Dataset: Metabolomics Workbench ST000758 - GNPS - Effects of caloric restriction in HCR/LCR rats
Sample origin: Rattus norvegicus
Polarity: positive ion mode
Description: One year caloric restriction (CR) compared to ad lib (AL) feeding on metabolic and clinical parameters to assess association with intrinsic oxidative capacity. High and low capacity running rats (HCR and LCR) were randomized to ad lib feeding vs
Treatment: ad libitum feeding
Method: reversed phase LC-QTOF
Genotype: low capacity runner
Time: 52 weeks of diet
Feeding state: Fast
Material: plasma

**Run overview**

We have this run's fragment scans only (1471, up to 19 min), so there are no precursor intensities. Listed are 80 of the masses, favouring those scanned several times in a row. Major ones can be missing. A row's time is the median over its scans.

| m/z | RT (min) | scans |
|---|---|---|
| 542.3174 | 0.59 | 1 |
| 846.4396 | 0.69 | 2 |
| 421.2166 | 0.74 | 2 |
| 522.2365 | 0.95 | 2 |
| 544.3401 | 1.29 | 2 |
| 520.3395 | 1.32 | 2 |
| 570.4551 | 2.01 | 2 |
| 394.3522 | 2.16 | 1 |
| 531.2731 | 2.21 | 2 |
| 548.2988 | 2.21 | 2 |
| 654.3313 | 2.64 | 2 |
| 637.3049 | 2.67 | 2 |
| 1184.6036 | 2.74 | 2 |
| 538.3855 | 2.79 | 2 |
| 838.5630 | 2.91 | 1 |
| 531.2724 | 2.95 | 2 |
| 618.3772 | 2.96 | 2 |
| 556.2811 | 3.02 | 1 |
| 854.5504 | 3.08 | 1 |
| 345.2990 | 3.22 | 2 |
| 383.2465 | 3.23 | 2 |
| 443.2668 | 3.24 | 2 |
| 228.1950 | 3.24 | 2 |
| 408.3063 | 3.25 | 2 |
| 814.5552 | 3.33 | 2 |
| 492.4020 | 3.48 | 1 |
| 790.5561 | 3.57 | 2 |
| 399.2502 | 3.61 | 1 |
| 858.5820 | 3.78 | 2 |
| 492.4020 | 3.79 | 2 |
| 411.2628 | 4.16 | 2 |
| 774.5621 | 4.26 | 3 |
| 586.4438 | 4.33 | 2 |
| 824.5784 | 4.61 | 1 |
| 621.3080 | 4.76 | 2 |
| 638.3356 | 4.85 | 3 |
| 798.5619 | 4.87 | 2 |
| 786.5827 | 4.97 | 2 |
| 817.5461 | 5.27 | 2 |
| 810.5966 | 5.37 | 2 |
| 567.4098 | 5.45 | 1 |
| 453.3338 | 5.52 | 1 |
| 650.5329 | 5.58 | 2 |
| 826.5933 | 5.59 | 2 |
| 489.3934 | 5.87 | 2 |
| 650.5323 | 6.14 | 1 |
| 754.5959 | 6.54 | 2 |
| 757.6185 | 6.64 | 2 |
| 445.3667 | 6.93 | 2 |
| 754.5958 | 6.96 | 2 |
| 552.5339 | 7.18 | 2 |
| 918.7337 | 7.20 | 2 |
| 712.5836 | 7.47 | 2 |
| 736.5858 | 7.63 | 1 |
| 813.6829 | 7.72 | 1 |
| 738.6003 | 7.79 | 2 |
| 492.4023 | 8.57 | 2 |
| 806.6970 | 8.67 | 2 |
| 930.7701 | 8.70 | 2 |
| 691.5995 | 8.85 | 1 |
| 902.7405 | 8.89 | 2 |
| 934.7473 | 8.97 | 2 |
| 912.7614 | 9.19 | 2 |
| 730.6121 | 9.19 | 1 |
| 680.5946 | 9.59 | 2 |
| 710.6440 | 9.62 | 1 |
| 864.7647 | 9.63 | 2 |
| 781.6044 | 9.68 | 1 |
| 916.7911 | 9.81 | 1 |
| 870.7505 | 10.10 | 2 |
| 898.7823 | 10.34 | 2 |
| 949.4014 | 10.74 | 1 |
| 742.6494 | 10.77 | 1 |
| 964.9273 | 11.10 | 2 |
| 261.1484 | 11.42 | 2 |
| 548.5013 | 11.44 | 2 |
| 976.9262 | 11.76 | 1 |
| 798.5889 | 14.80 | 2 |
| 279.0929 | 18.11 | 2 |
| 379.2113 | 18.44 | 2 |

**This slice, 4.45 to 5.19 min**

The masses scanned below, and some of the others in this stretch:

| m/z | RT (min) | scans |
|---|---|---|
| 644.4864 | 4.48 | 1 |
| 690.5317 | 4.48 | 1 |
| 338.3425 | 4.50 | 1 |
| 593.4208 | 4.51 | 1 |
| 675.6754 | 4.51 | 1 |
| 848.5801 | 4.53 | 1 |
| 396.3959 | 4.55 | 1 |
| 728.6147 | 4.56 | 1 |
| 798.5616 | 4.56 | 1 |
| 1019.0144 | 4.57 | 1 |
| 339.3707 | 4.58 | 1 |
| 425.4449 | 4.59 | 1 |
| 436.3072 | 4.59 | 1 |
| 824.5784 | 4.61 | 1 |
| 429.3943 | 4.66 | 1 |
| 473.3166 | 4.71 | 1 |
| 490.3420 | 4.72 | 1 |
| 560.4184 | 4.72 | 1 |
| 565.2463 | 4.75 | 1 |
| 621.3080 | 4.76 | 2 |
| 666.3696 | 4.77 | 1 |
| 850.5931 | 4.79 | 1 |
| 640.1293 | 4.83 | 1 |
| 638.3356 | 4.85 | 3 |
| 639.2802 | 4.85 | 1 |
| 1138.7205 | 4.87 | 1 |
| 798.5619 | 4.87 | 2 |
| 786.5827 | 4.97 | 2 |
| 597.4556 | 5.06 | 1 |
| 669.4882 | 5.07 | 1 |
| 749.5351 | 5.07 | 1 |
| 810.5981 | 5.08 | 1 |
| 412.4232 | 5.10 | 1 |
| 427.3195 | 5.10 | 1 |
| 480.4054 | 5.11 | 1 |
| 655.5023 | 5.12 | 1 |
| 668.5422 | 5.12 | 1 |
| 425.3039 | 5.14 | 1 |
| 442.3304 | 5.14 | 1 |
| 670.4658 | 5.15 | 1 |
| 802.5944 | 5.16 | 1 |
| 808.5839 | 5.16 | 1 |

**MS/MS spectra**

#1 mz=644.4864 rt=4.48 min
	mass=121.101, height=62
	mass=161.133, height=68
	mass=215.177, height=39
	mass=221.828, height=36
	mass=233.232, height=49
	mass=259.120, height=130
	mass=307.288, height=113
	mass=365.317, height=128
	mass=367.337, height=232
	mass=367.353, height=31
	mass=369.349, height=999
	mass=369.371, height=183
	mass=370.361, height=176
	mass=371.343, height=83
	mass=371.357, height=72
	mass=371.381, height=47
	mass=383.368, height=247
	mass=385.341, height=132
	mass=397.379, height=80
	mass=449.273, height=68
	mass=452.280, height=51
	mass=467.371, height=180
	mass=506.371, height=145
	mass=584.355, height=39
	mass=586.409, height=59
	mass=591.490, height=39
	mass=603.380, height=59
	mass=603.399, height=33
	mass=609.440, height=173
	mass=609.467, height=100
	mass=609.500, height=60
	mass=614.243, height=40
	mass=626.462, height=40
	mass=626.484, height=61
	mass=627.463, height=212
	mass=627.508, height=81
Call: Losses from the precursor: NH3 to 627.463. Small ions: 161.133 C12H17+, 121.101 C9H13+.

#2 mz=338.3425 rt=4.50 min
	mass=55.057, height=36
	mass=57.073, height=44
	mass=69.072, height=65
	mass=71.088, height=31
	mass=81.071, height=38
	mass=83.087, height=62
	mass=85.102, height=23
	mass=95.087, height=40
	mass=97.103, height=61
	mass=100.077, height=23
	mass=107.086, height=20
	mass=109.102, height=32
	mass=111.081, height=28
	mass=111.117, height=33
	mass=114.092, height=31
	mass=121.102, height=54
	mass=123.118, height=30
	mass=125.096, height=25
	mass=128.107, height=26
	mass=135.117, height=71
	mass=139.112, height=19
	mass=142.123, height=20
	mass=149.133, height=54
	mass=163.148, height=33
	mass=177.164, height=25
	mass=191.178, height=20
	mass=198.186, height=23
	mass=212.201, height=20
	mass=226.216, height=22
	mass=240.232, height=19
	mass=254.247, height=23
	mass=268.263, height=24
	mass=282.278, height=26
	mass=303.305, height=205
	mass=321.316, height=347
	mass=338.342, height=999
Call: Composition C22H44NO+; not identified further. Class: Fatty Acyls.
Assigned peaks: 338.342: C22H44NO+ (precursor); 321.316: C22H41O+ (NH3 lost); 303.305: C22H39+ (H2O + NH3 lost); 282.278: C18H36NO+ (C4H8 lost); 268.263: C17H34NO+ (C5H10 lost); 254.247: C16H32NO+ (C6H12 lost); 240.232: C15H30NO+ (C7H14 lost); 226.216: C14H28NO+ (C8H16 lost); 212.201: C13H26NO+ (C9H18 lost); 198.186: C12H24NO+ (C10H20 lost); 177.164: C13H21+; 163.148: C12H19+; 149.133: C11H17+; 142.123: C8H16NO+ (C14H28 lost); 139.112: C9H15O+ (C13H29N lost); 135.117: C10H15+; 128.107: C7H14NO+; 125.096: C8H13O+; 123.118: C9H15+; 121.102: C9H13+; 114.092: C6H12NO+; 111.117: C8H15+; 111.081: C7H11O+; 109.102: C8H13+; 107.086: C8H11+; 100.077: C5H10NO+; 95.087: C7H11+; 85.102: C6H13+

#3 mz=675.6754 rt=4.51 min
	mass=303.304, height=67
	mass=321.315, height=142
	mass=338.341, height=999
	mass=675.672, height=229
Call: Composition C44H87N2O2+; not identified further. Class: Fatty Acyls.
Assigned peaks: 675.672: C44H87N2O2+ (precursor); 338.341: C22H44NO+; 321.315: C22H41O+; 303.304: C22H39+

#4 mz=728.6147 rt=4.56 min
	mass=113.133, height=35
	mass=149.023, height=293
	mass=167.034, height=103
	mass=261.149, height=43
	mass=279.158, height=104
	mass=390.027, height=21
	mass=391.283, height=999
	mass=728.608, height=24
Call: Tentative formulas, best first: C46H82NO5+ 0.57. The first would be C46H78O5 as [M+NH4]+. If C46H82NO5+: fragments: 391.283 C24H39O4+, 279.158 C16H23O4+, 261.149 C16H21O3+, 167.034 C8H7O4+, 149.023 C8H5O3+.

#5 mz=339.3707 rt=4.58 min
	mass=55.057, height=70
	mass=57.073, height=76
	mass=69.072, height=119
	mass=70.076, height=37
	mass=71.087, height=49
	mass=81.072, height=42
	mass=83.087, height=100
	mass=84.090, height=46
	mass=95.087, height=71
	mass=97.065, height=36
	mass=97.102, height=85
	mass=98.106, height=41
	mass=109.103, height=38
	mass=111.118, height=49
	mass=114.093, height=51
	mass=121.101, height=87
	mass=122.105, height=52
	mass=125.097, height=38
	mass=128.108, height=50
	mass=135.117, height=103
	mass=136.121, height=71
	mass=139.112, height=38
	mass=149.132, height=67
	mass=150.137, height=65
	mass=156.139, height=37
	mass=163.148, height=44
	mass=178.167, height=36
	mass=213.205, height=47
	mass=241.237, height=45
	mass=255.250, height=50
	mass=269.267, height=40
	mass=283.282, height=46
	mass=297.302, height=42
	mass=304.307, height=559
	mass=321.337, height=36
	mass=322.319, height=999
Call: Small ions: 135.117 C10H15+, 121.101 C9H13+, 114.093 C6H12NO+, 97.102 C7H13+, 95.087 C7H11+.

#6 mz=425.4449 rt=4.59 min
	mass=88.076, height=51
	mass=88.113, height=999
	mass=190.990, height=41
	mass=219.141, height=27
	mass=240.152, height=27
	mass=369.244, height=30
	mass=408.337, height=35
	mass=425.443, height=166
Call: Tentative formulas, best first: C27H57N2O+ 0.60. The first would be C27H56N2O as [M+H]+. If C27H57N2O+: fragments: 88.113 C5H14N+, 88.076 C4H10NO+.

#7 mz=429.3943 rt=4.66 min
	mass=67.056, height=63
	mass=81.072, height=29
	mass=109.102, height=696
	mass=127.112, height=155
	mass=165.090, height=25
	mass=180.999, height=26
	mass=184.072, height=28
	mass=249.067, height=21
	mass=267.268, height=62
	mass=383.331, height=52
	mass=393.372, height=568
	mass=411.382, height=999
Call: C26H53O4+; most likely C26H52O4 as [M+H]+. No structure assigned. Class: Fatty Acyls.
Assigned peaks: 411.382: C26H51O3+ (H2O lost); 393.372: C26H49O2+ (2 H2O lost); 267.268: C18H35O+ (C8H18O3 lost); 127.112: C8H15O+; 109.102: C8H13+

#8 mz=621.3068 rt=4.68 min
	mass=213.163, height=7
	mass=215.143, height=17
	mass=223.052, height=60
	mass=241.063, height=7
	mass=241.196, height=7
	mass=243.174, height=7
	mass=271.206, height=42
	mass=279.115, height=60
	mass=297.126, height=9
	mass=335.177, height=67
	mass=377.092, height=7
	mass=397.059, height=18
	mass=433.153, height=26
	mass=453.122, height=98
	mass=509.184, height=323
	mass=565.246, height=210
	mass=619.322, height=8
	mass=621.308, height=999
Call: C33H51O7P2+; most likely C33H50O7P2 as [M+H]+. No structure assigned. Class: Benzene and substituted derivatives.
Assigned peaks: 621.308: C33H51O7P2+ (precursor); 565.246: C29H43O7P2+ (C4H8 lost); 509.184: C25H35O7P2+ (C8H16 lost); 453.122: C21H27O7P2+ (C12H24 lost); 433.153: C19H31O7P2+ (C14H20 lost); 397.059: C17H19O7P2+; 279.115: C15H20O3P+; 271.206: C19H27O+; 223.052: C11H12O3P+; 215.143: C15H19O+

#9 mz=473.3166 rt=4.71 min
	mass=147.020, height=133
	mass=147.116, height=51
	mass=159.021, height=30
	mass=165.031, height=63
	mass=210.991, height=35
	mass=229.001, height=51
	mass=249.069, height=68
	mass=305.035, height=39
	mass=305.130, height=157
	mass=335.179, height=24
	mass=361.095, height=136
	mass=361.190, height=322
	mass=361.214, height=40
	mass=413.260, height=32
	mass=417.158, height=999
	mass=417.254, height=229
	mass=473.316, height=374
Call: Tentative composition C29H46O3P+. Another ion of the same compound would help confirm this.

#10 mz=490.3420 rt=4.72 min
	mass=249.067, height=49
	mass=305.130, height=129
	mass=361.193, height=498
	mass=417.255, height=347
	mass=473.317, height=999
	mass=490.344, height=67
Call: Tentative composition C29H49NO3P+. Class: Benzene and substituted derivatives.
Assigned peaks: 490.344: C29H49NO3P+ (precursor); 473.317: C29H46O3P+ (NH3 lost); 417.255: C25H38O3P+ (C4H11N lost); 361.193: C21H30O3P+ (C8H19N lost); 305.130: C17H22O3P+ (C12H27N lost); 249.067: C13H14O3P+

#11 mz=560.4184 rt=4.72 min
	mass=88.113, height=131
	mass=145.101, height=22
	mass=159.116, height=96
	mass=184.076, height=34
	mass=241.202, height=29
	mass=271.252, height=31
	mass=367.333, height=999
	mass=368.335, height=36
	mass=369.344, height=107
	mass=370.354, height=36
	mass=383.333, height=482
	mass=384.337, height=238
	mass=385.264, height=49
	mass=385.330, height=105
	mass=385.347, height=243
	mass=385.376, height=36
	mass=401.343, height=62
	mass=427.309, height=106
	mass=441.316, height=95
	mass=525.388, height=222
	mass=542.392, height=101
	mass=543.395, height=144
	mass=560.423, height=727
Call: Losses from the precursor: NH3 to 543.395. Small ions: 88.113 C5H14N+.

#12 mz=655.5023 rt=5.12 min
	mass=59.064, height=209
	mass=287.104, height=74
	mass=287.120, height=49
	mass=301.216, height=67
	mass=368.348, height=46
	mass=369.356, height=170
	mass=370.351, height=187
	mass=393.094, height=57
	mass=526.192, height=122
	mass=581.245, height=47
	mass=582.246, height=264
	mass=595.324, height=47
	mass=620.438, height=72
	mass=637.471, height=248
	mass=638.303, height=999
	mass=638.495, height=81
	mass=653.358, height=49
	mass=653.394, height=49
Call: Composition C40H67N2O5+; not identified further. Another ion of the same compound would help confirm this.

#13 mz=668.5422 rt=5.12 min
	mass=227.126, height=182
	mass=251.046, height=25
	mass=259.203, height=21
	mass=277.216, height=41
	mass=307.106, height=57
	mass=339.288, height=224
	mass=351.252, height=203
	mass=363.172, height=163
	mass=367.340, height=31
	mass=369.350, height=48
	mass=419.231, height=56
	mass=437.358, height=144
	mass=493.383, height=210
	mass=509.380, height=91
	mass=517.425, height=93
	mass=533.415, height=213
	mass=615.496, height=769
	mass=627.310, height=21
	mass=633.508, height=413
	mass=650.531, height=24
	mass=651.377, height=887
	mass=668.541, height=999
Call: Tentative composition C39H74NO7+.

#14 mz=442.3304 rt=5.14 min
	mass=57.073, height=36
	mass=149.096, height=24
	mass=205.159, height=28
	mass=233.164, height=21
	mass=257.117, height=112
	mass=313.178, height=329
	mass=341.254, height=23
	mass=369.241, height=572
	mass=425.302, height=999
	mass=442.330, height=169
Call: Composition C28H44NO3+; not identified further.
Assigned peaks: 442.330: C28H44NO3+ (precursor); 369.241: C24H33O3+ (C4H11N lost); 313.178: C20H25O3+ (C8H19N lost); 257.117: C16H17O3+ (C12H27N lost)

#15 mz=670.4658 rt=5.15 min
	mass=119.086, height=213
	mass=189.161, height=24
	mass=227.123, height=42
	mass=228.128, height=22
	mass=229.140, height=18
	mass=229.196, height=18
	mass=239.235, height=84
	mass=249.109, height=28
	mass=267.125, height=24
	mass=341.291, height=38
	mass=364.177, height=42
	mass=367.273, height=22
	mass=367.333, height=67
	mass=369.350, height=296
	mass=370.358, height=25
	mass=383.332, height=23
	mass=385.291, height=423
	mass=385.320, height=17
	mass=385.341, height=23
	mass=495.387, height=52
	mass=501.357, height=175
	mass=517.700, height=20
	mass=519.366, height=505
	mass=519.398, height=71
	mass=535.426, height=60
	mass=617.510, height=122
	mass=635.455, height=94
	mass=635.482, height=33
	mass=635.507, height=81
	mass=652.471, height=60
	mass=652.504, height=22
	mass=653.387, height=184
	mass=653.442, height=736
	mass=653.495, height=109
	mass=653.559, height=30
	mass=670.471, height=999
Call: Tentative composition C40H64NO7+.
Assigned peaks: 670.471: C40H64NO7+ (precursor); 653.442: C40H61O7+ (NH3 lost); 635.455: C40H61NO5+•; 519.398: C39H51+; 519.366: C31H51O6+ (C9H13NO lost); 501.357: C31H49O5+ (C9H15NO2 lost); 495.387: C33H51O3+ (C7H13NO4 lost); 369.350: C27H45+; 364.177: C19H26NO6+; 119.086: C9H11+

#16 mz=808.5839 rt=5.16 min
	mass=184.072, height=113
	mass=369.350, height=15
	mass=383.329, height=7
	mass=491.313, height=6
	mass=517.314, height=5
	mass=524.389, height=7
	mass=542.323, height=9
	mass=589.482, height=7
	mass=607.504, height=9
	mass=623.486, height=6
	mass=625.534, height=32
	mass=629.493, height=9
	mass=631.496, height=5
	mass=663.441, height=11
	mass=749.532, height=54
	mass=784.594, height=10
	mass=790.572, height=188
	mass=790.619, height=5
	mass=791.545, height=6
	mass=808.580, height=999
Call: PC 38:5, C46H82NO8P, [M+H]+; phosphatidylcholine by its class-specific fragments. Only the total of carbons and double bonds is known.
Assigned peaks: 808.580: C46H83NO8P+ (precursor); 790.572: C46H81NO7P+ (H2O lost); 749.532: C43H76NO7P+•; 663.441: C38H64O7P+ (C8H19NO lost); 607.504: C34H72O6P+; 542.323: C28H49NO7P+; 369.350: C27H45+; 184.072: C5H15NO4P+

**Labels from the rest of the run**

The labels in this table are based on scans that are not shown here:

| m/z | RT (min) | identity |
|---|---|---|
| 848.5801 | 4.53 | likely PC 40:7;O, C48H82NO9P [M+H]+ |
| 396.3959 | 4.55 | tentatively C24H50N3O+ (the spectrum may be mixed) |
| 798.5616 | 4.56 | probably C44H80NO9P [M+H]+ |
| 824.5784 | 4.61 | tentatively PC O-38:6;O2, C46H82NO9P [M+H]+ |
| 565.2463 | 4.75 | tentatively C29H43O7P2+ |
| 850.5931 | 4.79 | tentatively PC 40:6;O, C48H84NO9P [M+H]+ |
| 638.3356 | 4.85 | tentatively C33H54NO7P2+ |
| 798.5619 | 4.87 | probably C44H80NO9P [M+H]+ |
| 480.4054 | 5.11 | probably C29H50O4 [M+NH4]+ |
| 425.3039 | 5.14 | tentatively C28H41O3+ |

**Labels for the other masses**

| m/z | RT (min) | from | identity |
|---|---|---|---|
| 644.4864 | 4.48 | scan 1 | no label |
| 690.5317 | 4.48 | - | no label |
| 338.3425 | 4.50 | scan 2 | C22H44NO+ |
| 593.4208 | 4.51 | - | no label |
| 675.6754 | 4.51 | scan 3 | C44H87N2O2+ |
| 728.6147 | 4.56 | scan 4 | no label |
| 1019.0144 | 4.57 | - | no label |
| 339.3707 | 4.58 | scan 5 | no label |
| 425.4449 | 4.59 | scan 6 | no label |
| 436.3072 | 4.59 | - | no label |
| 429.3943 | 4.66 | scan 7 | probably C26H52O4 [M+H]+ |
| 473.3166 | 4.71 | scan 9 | tentatively C29H46O3P+ |
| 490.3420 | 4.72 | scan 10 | tentatively C29H49NO3P+ |
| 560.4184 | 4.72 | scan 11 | no label |
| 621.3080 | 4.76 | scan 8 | probably C33H50O7P2 [M+H]+ |
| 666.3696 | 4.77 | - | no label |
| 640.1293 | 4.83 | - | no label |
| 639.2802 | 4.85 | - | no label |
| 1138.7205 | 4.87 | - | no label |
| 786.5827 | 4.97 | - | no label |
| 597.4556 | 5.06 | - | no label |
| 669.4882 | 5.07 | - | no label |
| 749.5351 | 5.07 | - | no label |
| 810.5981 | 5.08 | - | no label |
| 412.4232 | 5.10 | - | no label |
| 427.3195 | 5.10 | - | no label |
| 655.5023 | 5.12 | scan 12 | probably C40H67N2O5+ |
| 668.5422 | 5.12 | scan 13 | tentatively C39H74NO7+ |
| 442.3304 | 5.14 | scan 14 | C28H44NO3+ |
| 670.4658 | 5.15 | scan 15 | tentatively C40H64NO7+ |
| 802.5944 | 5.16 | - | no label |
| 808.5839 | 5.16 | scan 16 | PC 38:5, C46H82NO8P [M+H]+ |